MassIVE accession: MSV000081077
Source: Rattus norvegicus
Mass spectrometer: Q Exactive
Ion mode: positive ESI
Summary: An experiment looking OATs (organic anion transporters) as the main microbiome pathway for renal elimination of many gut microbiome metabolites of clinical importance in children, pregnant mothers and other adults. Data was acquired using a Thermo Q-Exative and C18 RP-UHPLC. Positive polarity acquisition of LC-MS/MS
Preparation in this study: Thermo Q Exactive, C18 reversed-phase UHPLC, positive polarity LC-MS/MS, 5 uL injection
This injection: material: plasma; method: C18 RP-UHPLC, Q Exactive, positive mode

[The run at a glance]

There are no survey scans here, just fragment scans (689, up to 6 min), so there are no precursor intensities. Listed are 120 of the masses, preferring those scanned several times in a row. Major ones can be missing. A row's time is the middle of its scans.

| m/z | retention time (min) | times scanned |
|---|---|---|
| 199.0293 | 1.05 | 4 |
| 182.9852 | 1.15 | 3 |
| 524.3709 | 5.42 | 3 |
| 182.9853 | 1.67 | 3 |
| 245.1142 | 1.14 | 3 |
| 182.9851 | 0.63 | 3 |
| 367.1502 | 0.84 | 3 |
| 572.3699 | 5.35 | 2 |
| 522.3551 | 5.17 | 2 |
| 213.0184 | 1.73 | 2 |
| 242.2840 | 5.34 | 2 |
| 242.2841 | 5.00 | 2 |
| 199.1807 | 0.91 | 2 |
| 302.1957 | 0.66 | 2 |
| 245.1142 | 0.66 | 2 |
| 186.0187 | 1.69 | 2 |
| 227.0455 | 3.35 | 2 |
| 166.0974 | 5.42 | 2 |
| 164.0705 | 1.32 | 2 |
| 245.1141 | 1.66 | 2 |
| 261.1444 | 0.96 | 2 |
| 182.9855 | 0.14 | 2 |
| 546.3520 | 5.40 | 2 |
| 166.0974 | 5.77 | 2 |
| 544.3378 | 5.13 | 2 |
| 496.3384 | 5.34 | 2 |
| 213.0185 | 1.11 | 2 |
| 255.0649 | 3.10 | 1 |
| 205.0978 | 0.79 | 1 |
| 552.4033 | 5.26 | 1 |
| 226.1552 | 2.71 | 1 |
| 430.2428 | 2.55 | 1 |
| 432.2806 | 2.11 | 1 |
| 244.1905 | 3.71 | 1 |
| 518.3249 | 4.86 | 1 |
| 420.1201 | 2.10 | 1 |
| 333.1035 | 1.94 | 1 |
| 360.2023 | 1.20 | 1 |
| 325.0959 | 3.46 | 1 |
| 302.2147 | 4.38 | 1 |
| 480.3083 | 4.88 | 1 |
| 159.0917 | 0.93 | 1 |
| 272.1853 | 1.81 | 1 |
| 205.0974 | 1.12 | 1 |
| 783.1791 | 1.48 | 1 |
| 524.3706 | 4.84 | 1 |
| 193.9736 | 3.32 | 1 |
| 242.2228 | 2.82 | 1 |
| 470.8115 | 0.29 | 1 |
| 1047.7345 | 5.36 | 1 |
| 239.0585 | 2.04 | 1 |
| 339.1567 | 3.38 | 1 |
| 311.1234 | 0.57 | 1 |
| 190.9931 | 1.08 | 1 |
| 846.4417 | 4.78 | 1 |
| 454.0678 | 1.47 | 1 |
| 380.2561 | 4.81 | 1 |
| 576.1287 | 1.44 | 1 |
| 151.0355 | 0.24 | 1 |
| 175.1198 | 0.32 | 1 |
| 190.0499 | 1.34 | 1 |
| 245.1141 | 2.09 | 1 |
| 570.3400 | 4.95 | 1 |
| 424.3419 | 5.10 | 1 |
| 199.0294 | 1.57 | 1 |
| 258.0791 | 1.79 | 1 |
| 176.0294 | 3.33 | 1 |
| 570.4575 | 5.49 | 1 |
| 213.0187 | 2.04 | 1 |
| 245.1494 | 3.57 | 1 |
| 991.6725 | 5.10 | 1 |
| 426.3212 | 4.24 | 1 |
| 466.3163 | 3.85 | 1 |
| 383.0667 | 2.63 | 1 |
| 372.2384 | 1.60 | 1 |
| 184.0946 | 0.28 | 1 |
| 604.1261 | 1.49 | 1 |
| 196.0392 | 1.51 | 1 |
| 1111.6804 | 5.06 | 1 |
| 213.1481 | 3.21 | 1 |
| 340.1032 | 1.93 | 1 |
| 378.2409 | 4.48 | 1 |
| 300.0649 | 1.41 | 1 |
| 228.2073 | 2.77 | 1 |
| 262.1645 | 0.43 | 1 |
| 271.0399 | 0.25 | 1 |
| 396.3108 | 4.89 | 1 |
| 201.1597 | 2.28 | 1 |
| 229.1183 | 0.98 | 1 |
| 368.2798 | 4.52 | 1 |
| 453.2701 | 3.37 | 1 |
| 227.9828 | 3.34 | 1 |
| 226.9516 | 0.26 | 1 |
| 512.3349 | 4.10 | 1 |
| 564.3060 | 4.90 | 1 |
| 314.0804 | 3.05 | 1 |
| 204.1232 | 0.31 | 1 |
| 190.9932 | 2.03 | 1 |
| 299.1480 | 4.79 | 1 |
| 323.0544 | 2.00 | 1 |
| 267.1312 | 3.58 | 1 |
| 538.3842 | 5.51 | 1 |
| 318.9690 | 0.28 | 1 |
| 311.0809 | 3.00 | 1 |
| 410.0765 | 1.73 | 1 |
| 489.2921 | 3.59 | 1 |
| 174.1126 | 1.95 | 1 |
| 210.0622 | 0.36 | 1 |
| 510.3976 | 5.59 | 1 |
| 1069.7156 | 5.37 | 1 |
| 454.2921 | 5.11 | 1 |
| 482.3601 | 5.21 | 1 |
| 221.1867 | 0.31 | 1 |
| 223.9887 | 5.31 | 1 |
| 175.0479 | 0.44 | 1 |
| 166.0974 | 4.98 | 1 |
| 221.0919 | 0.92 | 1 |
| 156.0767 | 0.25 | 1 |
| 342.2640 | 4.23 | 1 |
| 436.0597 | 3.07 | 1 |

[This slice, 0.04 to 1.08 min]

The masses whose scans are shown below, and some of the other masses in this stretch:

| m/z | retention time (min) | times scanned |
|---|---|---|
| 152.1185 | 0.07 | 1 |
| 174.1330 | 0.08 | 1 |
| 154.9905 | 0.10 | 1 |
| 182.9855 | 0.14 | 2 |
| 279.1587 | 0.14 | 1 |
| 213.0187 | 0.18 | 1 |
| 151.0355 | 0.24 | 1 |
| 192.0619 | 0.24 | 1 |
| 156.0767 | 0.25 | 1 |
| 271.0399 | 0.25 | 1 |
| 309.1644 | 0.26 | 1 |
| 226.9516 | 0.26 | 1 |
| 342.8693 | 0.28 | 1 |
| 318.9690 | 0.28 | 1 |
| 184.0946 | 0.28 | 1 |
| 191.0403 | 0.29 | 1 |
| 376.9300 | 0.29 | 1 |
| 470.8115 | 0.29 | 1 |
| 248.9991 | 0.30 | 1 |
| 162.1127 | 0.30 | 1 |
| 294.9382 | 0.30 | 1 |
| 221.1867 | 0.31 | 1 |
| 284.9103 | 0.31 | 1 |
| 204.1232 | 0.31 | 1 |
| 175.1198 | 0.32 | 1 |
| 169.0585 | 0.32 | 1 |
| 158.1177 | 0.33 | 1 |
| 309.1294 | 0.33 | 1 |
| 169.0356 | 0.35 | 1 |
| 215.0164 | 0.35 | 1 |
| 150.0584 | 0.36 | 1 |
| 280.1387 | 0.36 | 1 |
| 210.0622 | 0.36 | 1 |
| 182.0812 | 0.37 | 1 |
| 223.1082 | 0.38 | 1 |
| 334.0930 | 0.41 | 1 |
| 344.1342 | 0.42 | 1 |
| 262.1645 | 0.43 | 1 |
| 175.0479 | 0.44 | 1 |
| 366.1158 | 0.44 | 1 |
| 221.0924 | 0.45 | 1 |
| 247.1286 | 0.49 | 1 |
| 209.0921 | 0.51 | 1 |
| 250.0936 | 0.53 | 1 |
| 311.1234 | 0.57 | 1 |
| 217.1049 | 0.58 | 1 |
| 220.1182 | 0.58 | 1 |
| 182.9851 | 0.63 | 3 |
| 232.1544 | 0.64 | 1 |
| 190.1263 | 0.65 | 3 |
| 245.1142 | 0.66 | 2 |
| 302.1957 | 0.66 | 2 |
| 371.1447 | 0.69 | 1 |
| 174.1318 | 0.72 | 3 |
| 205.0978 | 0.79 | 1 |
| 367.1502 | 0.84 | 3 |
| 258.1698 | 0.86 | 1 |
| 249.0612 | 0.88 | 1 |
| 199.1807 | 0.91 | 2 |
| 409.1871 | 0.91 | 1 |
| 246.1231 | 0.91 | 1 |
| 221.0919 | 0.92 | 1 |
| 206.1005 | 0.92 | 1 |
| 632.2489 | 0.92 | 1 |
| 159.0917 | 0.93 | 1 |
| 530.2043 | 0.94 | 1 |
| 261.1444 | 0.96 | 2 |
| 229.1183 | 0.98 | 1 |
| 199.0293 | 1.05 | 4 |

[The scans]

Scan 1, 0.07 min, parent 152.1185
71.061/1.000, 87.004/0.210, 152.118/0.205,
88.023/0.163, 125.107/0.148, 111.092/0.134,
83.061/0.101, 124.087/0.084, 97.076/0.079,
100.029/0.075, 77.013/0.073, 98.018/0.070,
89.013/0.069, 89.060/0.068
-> Composition C8H14N3+; not identified further. (p = 0.94).
Annotated peaks: 152.118 C8H14N3+ (precursor); 125.107 C7H13N2+ (loss of HCN); 124.087 C6H10N3+ (loss of C2H4); 111.092 C6H11N2+ (loss of C2H3N); 97.076 C5H9N2+ (loss of C3H5N); 83.061 C4H7N2+ (loss of C4H7N); 77.013 C4HN2+; 71.061 C3H7N2+ (loss of C5H7N)

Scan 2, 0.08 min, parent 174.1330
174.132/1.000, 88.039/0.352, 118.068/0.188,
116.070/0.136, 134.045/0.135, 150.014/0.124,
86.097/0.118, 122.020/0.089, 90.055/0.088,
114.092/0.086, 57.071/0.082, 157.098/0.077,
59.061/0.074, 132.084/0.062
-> By mass alone: 86.097 C5H12N+, 57.071 C4H9+. No formula scored well. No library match.

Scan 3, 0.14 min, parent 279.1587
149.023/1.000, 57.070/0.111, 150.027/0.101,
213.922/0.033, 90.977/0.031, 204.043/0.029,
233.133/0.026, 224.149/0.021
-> C16H23O4+; most likely C16H22O4 as [M+H]+. No structure assigned. (p = 0.99).
Annotated peaks: 149.023 C8H5O3+; 57.070 C4H9+

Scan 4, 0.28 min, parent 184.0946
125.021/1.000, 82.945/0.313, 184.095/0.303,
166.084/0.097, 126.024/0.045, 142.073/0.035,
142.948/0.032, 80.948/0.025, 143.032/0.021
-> [M+Na]+ of C7H15NO3; best candidate, uncertain: Carnitine, C[N+](C)(C)CC(O)CC(=O)O. (p = 0.50).
Possible structures (probability): Carnitine, C[N+](C)(C)CC(O)CC(=O)O as [M+Na]+, p=50%; C[N+](C)(C)C(CO)CC(=O)[O-] as [M+Na]+ (in silico), p=4%; homoserine betaine, C[N+](C)(C)C(CCO)C(=O)[O-] as [M+Na]+, p=4%; none of these, p=42%
Annotated peaks: 184.095 C7H15NNaO3+ (precursor); 166.084 C7H13NNaO2+ (loss of H2O); 125.021 C4H6NaO3+ (loss of C3H9N)

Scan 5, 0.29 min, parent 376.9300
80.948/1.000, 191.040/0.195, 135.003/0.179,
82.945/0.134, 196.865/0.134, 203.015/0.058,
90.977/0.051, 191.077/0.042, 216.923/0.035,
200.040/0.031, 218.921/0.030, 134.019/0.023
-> Likely inorganic or metal-containing ion. (p = 0.80)

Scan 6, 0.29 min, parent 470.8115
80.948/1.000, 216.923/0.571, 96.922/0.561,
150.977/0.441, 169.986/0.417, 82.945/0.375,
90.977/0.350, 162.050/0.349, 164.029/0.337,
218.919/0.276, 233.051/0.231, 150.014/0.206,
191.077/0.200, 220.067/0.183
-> Likely inorganic or metal-containing ion. (p = 0.80)

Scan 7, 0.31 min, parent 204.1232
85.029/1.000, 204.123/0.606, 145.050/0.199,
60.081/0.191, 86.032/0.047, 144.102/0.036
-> [M]+ of Acetylcarnitine (C9H18NO4); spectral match. CC(=O)OC(CC(=O)O)C[N+](C)(C)C Lipid shorthand: CAR 2:0.
Annotated peaks: 204.123 C9H18NO4+ (precursor); 145.050 C6H9O4+ (*CC(CC(=O)O)OC(C)=O); 144.102 C7H14NO2+ (loss of C2H4O2); 85.029 C4H5O2+ acylcarnitine marker; 60.081 C3H10N+ protonated trimethylamine

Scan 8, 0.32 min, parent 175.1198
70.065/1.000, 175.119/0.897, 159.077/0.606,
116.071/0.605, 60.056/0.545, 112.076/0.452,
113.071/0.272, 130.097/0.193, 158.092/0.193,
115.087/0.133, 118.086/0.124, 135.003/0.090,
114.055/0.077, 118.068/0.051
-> Best structure, with high confidence: Arginine, NC(N)=NCCCC(N)C(=O)O (C6H14N4O2, [M+H]+). (p = 0.91). Likely class: Carboxylic acids and derivatives.
Possible structures for C6H14N4O2 [M+H]+ (probability): Arginine, NC(N)=NCCCC(N)C(=O)O, p=91%; none of these, p=9%
Annotated peaks: 175.119 C6H15N4O2+ (precursor); 158.092 C6H12N3O2+ (loss of NH3); 130.097 C5H12N3O+ (loss of CH3NO); 118.086 C5H12NO2+ (*CCCC(N)C(=O)O); 116.071 C5H10NO2+ (*CCCC(N)C(=O)O); 115.087 C5H11N2O+ (loss of CH4N2O); 114.055 C5H8NO2+ (loss of CH7N3); 113.071 C5H9N2O+ (loss of CH6N2O); 70.065 C4H8N+

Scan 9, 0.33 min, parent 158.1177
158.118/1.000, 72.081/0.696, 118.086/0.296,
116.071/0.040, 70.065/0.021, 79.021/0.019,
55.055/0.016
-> Best ion formula, uncertain: C8H16NO2+. (p = 0.86).
Annotated peaks: 158.118 C8H16NO2+ (precursor); 118.086 C5H12NO2+ (loss of C3H4); 116.071 C5H10NO2+ (loss of C3H6); 72.081 C4H10N+ (loss of C4H6O2)

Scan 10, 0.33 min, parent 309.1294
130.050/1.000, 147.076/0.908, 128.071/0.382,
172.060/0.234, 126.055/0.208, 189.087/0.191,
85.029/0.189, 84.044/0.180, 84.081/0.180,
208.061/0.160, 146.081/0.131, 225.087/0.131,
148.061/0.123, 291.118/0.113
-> C11H21N2O8+; most likely C11H20N2O8 as [M+H]+. No structure assigned. (p = 0.94).
Possible structures for C11H20N2O8 [M+H]+ (probability): NC(=O)CCC(NCC1(O)OCC(O)C(O)C1O)C(=O)O, p=12%; NC(=O)CCC(NCC(=O)C(O)C(O)C(O)CO)C(=O)O, p=10%; NC(=O)CCC(NC(C=O)C(O)C(O)C(O)CO)C(=O)O (in silico), p=9%; NC(=O)CCC(NC1OC(CO)C(O)C(O)C1O)C(=O)O, p=5%; none of these, p=64%
Annotated peaks: 291.118 C11H19N2O7+ (loss of H2O); 225.087 C10H13N2O4+; 208.061 C10H10NO4+; 189.087 C7H13N2O4+; 172.060 C7H10NO4+; 148.061 C5H10NO4+; 147.076 C5H11N2O3+; 146.081 C6H12NO3+; 130.050 C5H8NO3+; 128.071 C6H10NO2+; 126.055 C6H8NO2+; 85.029 C4H5O2+; 84.081 C5H10N+; 84.044 C4H6NO+

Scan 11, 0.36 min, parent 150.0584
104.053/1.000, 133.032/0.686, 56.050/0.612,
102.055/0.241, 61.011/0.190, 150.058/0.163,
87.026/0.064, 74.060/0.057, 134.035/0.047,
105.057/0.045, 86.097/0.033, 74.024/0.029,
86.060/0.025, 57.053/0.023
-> Level 2: Methionine | C5H11NO2S | [M+H]+ | CSCCC(N)C(=O)O.
Annotated peaks: 150.058 C5H12NO2S+ (precursor); 133.032 C5H9O2S+ (loss of NH3); 104.053 C4H10NS+ (loss of CH2O2); 102.055 C4H8NO2+ (loss of CH4S); 87.026 C4H7S+ (loss of CH5NO2); 74.060 C3H8NO+ (loss of C2H4OS); 74.024 C2H4NO2+ (loss of C3H8S); 61.011 C2H5S+ (loss of C3H7NO2); 56.050 C3H6N+ (loss of C2H6O2S)

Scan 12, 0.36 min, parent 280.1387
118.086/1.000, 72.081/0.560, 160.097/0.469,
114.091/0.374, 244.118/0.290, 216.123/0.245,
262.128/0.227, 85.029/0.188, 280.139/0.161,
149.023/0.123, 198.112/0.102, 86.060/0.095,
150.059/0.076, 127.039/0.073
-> C11H22NO7+; most likely C11H21NO7 as [M+H]+. No structure assigned. (p = 0.97).
Possible structures for C11H21NO7 [M+H]+ (probability): CC(C)C(NC(C=O)C(O)C(O)C(O)CO)C(=O)O, p=15%; N-(1-deoxy-fructopyranos-1-yl)-valine betaine, CC(C)C(NCC1(O)OCC(O)C(O)C1O)C(=O)O, p=10%; CC(C)C(NCC(=O)C(O)C(O)C(O)CO)C(=O)O, p=7%; N-(1-Deoxy-1-fructosyl)valine, CC(C)C(NCC1(O)OC(CO)C(O)C1O)C(=O)O, p=5%; CC(C)C(NC1OC(CO)C(O)C(O)C1O)C(=O)O, p=4%; none of these, p=59%
Annotated peaks: 280.139 C11H22NO7+ (precursor); 262.128 C11H20NO6+ (loss of H2O); 244.118 C11H18NO5+ (loss of 2 H2O); 216.123 C10H18NO4+ (loss of CH2O2 + H2O); 198.112 C10H16NO3+; 160.097 C7H14NO3+; 149.023 C8H5O3+; 127.039 C6H7O3+; 118.086 C5H12NO2+; 114.091 C6H12NO+; 86.060 C4H8NO+; 85.029 C4H5O2+; 72.081 C4H10N+

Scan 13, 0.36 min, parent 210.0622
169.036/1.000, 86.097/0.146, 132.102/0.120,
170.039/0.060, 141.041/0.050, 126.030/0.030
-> Composition C7H8N5O3+; not identified further. This ion alone may not settle the call. (p = 0.97).
Annotated peaks: 169.036 C5H5N4O3+ (loss of C2H3N); 141.041 C4H5N4O2+ (loss of C3H3NO)

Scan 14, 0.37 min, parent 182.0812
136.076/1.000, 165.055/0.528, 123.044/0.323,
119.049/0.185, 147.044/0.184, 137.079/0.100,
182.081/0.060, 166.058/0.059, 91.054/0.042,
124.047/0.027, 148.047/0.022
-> C9H11NO3, seen as [M+H]+. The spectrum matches Tyrosine, NC(Cc1ccc(O)cc1)C(=O)O (MSI level 2).
Annotated peaks: 182.081 C9H12NO3+ (precursor); 165.055 C9H9O3+ (loss of NH3); 147.044 C9H7O2+ (loss of H2O + NH3); 136.076 C8H10NO+ (loss of CH2O2); 123.044 C7H7O2+ (loss of C2H5NO); 119.049 C8H7O+ (loss of CH5NO2); 91.054 C7H7+ (loss of C2H5NO3)

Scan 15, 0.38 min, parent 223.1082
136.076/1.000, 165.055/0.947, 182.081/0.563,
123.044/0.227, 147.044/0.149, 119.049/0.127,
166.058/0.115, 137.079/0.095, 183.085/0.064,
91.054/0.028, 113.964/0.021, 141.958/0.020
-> Composition C11H15N2O3+; not identified further. (p = 1.00).
Annotated peaks: 182.081 C9H12NO3+ (loss of C2H3N); 165.055 C9H9O3+ (loss of C2H6N2); 147.044 C9H7O2+ (loss of C2H8N2O); 136.076 C8H10NO+ (loss of C3H5NO2); 123.044 C7H7O2+; 119.049 C8H7O+

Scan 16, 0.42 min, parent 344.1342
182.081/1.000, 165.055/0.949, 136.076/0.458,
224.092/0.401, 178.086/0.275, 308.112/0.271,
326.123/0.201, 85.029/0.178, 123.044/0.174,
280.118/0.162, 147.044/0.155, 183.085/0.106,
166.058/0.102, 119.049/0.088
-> C15H22NO8+; most likely C15H21NO8 as [M+H]+. No structure assigned. (p = 0.99).
Possible structures for C15H21NO8 [M+H]+ (probability): O=C(O)C(Cc1ccc(O)cc1)NC1OC(CO)C(O)C(O)C1O, p=10%; N-Fructosyl tyrosine, O=C(O)C(Cc1ccc(O)cc1)NCC1(O)OC(CO)C(O)C1O, p=8%; N-(1-deoxy-fructopyranos-1-yl)-tyrosine betaine, O=C(O)C(Cc1ccc(O)cc1)NCC1(O)OCC(O)C(O)C1O, p=8%; O=C(O)C(Cc1ccc(O)cc1)NC1(CO)OC(CO)C(O)C1O, p=5%; O=CC(NC(Cc1ccc(O)cc1)C(=O)O)C(O)C(O)C(O)CO (in silico), p=3%; none of these, p=66%
Annotated peaks: 326.123 C15H20NO7+ (loss of H2O); 308.112 C15H18NO6+ (loss of 2 H2O); 280.118 C14H18NO5+ (loss of CH2O2 + H2O); 224.092 C11H14NO4+; 182.081 C9H12NO3+; 178.086 C10H12NO2+; 165.055 C9H9O3+; 147.044 C9H7O2+; 136.076 C8H10NO+; 123.044 C7H7O2+; 119.049 C8H7O+; 85.029 C4H5O2+

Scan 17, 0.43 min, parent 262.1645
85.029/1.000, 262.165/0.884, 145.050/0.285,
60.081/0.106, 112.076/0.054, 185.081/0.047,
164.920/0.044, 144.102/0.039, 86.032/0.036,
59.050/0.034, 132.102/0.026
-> Lipid: CAR 5:0;O (C12H23NO5, [M+H]+).
Annotated peaks: 262.165 C12H24NO5+ (precursor); 185.081 C9H13O4+; 145.050 C6H9O4+; 112.076 C6H10NO+; 85.029 C4H5O2+; 60.081 C3H10N+

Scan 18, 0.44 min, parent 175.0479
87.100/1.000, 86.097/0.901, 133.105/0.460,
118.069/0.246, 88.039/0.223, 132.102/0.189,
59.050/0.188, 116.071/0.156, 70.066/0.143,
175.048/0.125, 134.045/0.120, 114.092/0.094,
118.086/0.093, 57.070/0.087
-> Best ion formula, uncertain: C7H8N2NaO2+. This ion alone may not settle the call. Some main peaks are unassigned, so the spectrum may be mixed.

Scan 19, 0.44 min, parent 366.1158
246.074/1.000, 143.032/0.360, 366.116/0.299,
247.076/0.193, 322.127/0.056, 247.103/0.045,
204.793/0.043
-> Comes out with scan 16, and together they fit one molecule, C15H21NO8, as [M+H]+ there and [M+Na]+ here. The ion is then C15H21NNaO8+.
Possible structures for C15H21NO8 [M+Na]+ (probability): O=CC(NC(Cc1ccc(O)cc1)C(=O)O)C(O)C(O)C(O)CO (in silico), p=9%; N-(1-deoxy-fructopyranos-1-yl)-tyrosine betaine, O=C(O)C(Cc1ccc(O)cc1)NCC1(O)OCC(O)C(O)C1O, p=7%; O=C(O)C(Cc1ccc(O)cc1)N=CC(O)C(O)C(O)C(O)CO (in silico), p=3%; none of these, p=81%
Annotated peaks: 366.116 C15H21NNaO8+ (precursor); 322.127 C14H21NNaO6+ (loss of CO2); 246.074 C11H13NNaO4+; 143.032 C4H8NaO4+

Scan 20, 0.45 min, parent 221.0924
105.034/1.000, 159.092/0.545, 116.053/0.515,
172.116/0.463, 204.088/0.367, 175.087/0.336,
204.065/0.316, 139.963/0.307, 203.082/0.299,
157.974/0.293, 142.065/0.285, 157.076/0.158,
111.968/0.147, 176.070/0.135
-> C11H13N2O3+; most likely C11H12N2O3 as [M+H]+. No structure assigned. (p = 0.91).
Annotated peaks: 204.065 C11H10NO3+ (loss of NH3); 203.082 C11H11N2O2+ (loss of H2O); 176.070 C10H10NO2+ (loss of CH3NO); 175.087 C10H11N2O+ (loss of CH2O2); 159.092 C10H11N2+ (loss of CH2O3); 157.076 C10H9N2+ (loss of CH2O2 + H2O); 142.065 C10H8N+ (loss of CH5NO3); 105.034 C7H5O+

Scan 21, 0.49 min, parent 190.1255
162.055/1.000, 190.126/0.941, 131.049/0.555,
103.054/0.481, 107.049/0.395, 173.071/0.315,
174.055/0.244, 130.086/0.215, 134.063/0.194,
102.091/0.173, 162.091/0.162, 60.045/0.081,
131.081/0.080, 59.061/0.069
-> Composition C9H20NOS+; not identified further. A better scan would help confirm this. Some main peaks are unassigned, so the spectrum may be mixed.

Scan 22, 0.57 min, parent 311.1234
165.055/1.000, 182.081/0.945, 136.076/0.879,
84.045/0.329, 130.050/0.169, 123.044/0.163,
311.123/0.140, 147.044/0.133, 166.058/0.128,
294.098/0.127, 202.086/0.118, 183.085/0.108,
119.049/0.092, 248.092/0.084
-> Neutral formula C14H18N2O6 ([M+H]+); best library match Glutamyltyrosine, SMILES NC(CCC(O)=NC(Cc1ccc(O)cc1)C(=O)O)C(=O)O.
Annotated peaks: 311.123 C14H19N2O6+ (precursor); 294.098 C14H16NO6+ (loss of NH3); 248.092 C13H14NO4+ (loss of CH5NO2); 202.086 C12H12NO2+; 182.081 C9H12NO3+; 165.055 C9H9O3+ (*C(Cc1ccc(O)cc1)C(=O)O); 147.044 C9H7O2+; 136.076 C8H10NO+ tyrosine immonium; 130.050 C5H8NO3+; 123.044 C7H7O2+; 119.049 C8H7O+; 84.045 C4H6NO+

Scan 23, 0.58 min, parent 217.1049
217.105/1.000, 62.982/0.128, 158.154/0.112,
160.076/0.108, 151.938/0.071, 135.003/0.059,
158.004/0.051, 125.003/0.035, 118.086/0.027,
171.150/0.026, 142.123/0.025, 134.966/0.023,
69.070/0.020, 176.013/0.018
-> No formula scored well. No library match.

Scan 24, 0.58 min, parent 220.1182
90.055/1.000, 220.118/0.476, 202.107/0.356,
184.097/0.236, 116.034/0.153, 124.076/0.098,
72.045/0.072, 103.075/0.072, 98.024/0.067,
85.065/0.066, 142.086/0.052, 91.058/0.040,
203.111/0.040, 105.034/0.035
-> Neutral formula C9H17NO5 ([M+H]+); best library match pantothenic acid, SMILES CC(C)(CO)C(O)C(=O)NCCC(=O)O.
Annotated peaks: 220.118 C9H18NO5+ (precursor); 202.107 C9H16NO4+ (loss of H2O); 184.097 C9H14NO3+ (loss of 2 H2O); 142.086 C7H12NO2+ (loss of C2H6O3); 124.076 C7H10NO+; 116.034 C4H6NO3+ (*C(=O)NCCC(=O)O); 103.075 C5H11O2+ (*C(O)C(C)(C)CO); 98.024 C4H4NO2+; 90.055 C3H8NO2+; 85.065 C5H9O+; 72.045 C3H6NO+

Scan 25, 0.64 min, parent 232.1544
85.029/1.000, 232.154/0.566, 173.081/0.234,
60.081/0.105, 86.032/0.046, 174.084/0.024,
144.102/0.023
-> CAR 4:0, C11H21NO4, [M+H]+ (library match). The spectrum gives chain length, not branching or attachment site.
Annotated peaks: 232.154 C11H22NO4+ (precursor); 173.081 C8H13O4+ (loss of C3H9N); 144.102 C7H14NO2+ (loss of C4H8O2); 85.029 C4H5O2+; 60.081 C3H10N+

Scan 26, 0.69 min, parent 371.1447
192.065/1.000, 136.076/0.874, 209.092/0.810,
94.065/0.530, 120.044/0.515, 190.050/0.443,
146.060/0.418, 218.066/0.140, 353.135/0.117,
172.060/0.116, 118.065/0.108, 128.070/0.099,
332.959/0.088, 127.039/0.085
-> C16H23N2O8+; most likely C16H22N2O8 as [M+H]+. No structure assigned. (p = 0.98).
Possible structures for C16H22N2O8 [M+H]+ (probability): NC(CC(=O)c1ccccc1NC1OC(CO)C(O)C(O)C1O)C(=O)O, p=19%; Nc1ccccc1C(=O)CC(NC1OC(CO)C(O)C(O)C1O)C(=O)O (in silico), p=9%; Nc1ccccc1C(=O)CC(NCC(=O)C(O)C(O)C(O)CO)C(=O)O (in silico), p=3%; none of these, p=69%
Annotated peaks: 353.135 C16H21N2O7+ (loss of H2O); 218.066 C8H12NO6+; 209.092 C10H13N2O3+; 192.065 C10H10NO3+; 190.050 C10H8NO3+; 172.060 C7H10NO4+; 146.060 C9H8NO+; 136.076 C8H10NO+; 128.070 C6H10NO2+; 127.039 C6H7O3+; 120.044 C7H6NO+; 118.065 C8H8N+; 94.065 C6H8N+

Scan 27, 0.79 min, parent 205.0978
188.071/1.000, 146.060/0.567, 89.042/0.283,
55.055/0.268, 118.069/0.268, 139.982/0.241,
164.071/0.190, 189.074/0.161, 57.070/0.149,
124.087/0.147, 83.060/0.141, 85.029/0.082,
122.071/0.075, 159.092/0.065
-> Composition C11H13N2O2+; not identified further. (p = 0.98).
Possible structures for C11H12N2O2 [M+H]+ (probability): Tryptophan, NC(Cc1c[nH]c2ccccc12)C(=O)O, p=28%; none of these, p=72%
Annotated peaks: 188.071 C11H10NO2+ (loss of NH3); 164.071 C9H10NO2+ (loss of C2H3N); 159.092 C10H11N2+ (loss of CH2O2); 146.060 C9H8NO+ (loss of C2H5NO); 85.029 C4H5O2+; 83.060 C4H7N2+; 57.070 C4H9+; 55.055 C4H7+

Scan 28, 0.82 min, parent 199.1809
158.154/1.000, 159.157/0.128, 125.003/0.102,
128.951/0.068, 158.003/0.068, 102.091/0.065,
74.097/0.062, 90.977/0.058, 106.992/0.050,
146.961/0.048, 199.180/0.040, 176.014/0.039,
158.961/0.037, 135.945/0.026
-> Best ion formula, uncertain: C11H23N2O+. (p = 0.89).
Annotated peaks: 199.180 C11H23N2O+ (precursor); 158.154 C9H20NO+ (loss of C2H3N); 102.091 C5H12NO+ (loss of C6H11N); 74.097 C4H12N+

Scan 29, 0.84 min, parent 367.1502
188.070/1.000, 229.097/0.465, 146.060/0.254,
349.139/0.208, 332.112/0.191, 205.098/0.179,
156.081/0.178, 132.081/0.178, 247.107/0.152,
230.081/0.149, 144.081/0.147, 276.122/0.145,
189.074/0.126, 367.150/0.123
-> Likely 1-beta-D-Glucopyranosyl-L-tryptophan, NC(Cc1cn(C2OC(CO)C(O)C(O)C2O)c2ccccc12)C(=O)O or a close isomer (C17H22N2O7, [M+H]+). (p = 0.84).
Annotated peaks: 367.150 C17H23N2O7+ (precursor); 349.139 C17H21N2O6+ (loss of H2O); 332.112 C17H18NO6+ (loss of H2O + NH3); 276.122 C15H18NO4+ (loss of C2H5NO3); 247.107 C13H15N2O3+; 230.081 C13H12NO3+; 229.097 C13H13N2O2+; 205.098 C11H13N2O2+; 188.070 C11H10NO2+; 156.081 C11H10N+; 146.060 C9H8NO+; 144.081 C10H10N+; 132.081 C9H10N+

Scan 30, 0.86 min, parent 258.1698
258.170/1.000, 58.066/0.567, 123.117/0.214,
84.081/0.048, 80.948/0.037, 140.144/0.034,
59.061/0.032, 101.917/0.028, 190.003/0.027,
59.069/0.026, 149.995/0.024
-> C13H24NO4+; most likely C13H23NO4 as [M+H]+. No structure assigned. (p = 0.97).
Possible structures for C13H23NO4 [M+H]+ (probability): 4-oxo-4-(2,2,6,6-tetramethylpiperidin-4-yl)oxybutanoic acid, CC1(C)CC(OC(=O)CCC(=O)O)CC(C)(C)N1, p=39%; COC(=O)CC(=O)OC1CC(C)(C)NC(C)(C)C1, p=7%; none of these, p=54%
Annotated peaks: 258.170 C13H24NO4+ (precursor); 140.144 C9H18N+; 123.117 C9H15+; 84.081 C5H10N+; 58.066 C3H8N+

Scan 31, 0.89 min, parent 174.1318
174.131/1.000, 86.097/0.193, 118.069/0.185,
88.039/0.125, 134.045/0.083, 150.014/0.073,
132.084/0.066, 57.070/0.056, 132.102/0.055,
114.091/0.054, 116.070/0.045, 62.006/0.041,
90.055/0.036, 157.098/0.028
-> Best ion formula, uncertain: C9H20NS+. A better scan would help confirm this.

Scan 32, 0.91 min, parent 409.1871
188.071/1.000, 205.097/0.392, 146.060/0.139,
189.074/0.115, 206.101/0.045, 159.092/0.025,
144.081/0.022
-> Composition C22H25N4O4+; not identified further. (p = 0.99).
Annotated peaks: 205.097 C11H13N2O2+; 188.071 C11H10NO2+; 146.060 C9H8NO+

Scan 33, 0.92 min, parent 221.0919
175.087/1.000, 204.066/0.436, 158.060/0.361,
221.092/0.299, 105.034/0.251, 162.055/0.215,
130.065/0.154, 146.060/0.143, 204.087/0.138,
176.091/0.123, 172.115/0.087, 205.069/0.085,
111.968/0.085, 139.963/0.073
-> C11H13N2O3+; most likely C11H12N2O3 as [M+H]+. No structure assigned. (p = 0.96).
Annotated peaks: 221.092 C11H13N2O3+ (precursor); 204.066 C11H10NO3+ (loss of NH3); 175.087 C10H11N2O+ (loss of CH2O2); 162.055 C9H8NO2+ (loss of C2H5NO); 158.060 C10H8NO+ (loss of CH5NO2); 146.060 C9H8NO+ (loss of C2H5NO2); 130.065 C9H8N+ (loss of C2H5NO3); 105.034 C7H5O+

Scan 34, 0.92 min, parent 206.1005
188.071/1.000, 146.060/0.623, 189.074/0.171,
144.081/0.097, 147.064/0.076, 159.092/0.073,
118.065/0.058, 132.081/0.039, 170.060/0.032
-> Likely Tryptophan, NC(Cc1c[nH]c2ccccc12)C(=O)O (C11H12N2O2, [M+H]+). The selected precursor is its M+1 isotope peak. (p = 0.79)

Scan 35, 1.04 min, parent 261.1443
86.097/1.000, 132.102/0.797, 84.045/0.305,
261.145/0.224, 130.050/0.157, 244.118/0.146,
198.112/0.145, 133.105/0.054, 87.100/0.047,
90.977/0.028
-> [M+H]+ of gamma-Glutamylleucine (C11H20N2O5); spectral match. CC(C)CC(NC(=O)CCC(N)C(=O)O)C(=O)O Isomers are not excluded.
Annotated peaks: 261.145 C11H21N2O5+ (precursor); 244.118 C11H18NO5+ (loss of NH3); 198.112 C10H16NO3+ (loss of CH5NO2); 132.102 C6H14NO2+; 130.050 C5H8NO3+; 86.097 C5H12N+; 84.045 C4H6NO+

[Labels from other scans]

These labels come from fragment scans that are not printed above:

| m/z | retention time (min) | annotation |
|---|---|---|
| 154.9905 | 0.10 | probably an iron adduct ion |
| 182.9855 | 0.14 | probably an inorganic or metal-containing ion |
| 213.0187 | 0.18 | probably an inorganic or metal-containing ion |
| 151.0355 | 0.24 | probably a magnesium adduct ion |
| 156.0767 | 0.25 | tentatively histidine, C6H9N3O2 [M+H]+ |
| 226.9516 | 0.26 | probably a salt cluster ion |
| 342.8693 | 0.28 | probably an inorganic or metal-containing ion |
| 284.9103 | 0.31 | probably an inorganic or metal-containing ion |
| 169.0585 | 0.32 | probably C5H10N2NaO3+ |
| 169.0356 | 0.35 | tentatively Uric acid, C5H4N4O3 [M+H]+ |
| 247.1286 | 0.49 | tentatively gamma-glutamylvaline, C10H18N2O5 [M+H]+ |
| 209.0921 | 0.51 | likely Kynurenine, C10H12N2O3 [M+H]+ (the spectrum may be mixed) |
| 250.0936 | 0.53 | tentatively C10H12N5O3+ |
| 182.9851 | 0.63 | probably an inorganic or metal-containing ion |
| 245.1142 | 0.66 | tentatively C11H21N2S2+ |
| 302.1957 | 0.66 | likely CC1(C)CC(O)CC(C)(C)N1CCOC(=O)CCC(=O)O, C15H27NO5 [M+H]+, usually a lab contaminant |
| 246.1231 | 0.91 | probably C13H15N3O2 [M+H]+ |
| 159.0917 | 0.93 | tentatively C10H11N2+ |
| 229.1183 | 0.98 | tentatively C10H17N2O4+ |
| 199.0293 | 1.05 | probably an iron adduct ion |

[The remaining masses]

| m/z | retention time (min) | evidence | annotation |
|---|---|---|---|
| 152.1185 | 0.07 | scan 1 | C8H14N3+ |
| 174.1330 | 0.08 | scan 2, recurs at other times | no label (perhaps background, or a peak's tail) |
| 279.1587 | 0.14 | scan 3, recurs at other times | probably C16H22O4 [M+H]+ (perhaps background, or a peak's tail) |
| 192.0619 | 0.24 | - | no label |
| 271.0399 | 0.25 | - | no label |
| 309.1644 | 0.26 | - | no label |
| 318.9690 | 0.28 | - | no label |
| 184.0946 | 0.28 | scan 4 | tentatively Carnitine, C7H15NO3 [M+Na]+ |
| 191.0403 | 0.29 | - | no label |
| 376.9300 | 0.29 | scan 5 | probably an inorganic or metal-containing ion |
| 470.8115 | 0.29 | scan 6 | probably an inorganic or metal-containing ion |
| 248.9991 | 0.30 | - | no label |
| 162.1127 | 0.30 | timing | probably [M+H]+ of the molecule that gives 184.0946 (tentatively Carnitine) |
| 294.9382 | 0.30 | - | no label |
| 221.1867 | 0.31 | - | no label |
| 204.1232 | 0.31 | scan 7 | putatively Acetylcarnitine, C9H18NO4 [M]+ |
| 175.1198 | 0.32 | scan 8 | Arginine, C6H14N4O2 [M+H]+ |
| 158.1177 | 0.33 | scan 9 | tentatively C8H16NO2+ |
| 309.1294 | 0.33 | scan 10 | probably C11H20N2O8 [M+H]+ |
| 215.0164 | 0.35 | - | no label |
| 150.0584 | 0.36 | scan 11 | putatively Methionine, C5H11NO2S [M+H]+ |
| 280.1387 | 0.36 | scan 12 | probably C11H21NO7 [M+H]+ |
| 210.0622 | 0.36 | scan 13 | probably C7H8N5O3+ |
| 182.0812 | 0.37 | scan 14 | putatively Tyrosine, C9H11NO3 [M+H]+ |
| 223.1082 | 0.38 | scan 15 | C11H15N2O3+ |
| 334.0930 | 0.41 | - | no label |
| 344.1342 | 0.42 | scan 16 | probably C15H21NO8 [M+H]+ |
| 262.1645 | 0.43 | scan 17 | CAR 5:0;O, C12H23NO5 [M+H]+ |
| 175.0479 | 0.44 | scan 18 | tentatively C7H8N2NaO2+ (the spectrum may be mixed) |
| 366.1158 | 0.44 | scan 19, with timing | probably [M+Na]+ of the molecule that gives 344.1342 (C15H21NO8) |
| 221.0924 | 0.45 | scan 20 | probably C11H12N2O3 [M+H]+ |
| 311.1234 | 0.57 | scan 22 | putatively Glutamyltyrosine, C14H18N2O6 [M+H]+ |
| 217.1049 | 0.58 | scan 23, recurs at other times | no label (perhaps background, or a peak's tail) |
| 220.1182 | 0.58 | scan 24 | putatively pantothenic acid, C9H17NO5 [M+H]+ |
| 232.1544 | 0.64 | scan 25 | putatively CAR 4:0, C11H21NO4 [M+H]+ |
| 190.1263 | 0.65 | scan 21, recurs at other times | probably C9H20NOS+ (the spectrum may be mixed) (perhaps background, or a peak's tail) |
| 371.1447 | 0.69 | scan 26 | probably C16H22N2O8 [M+H]+ |
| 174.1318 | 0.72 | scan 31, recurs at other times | tentatively C9H20NS+ (perhaps background, or a peak's tail) |
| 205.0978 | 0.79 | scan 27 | C11H13N2O2+ |
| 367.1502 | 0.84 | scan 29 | likely 1-beta-D-Glucopyranosyl-L-tryptophan or an isomer, C17H22N2O7 [M+H]+ |
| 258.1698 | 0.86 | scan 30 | probably C13H23NO4 [M+H]+ |
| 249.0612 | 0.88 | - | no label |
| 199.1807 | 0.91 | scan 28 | tentatively C11H23N2O+ |
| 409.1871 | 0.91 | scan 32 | C22H25N4O4+ |
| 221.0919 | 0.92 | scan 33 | probably C11H12N2O3 [M+H]+ |
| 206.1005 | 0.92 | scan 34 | perhaps an isotope peak of C11H13N2O2+ |
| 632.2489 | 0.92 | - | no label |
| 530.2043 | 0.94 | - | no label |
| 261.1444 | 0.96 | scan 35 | putatively gamma-Glutamylleucine or an isomer, C11H20N2O5 [M+H]+ |

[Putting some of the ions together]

- At 0.28 min, 2 masses probably come from one molecule, tentatively Carnitine (C7H15NO3): 184.0946 [M+Na]+ and 162.1127 [M+H]+.
- At 0.42 min, 2 masses probably come from one molecule, C15H21NO8: 344.1342 [M+H]+ and 366.1158 [M+Na]+.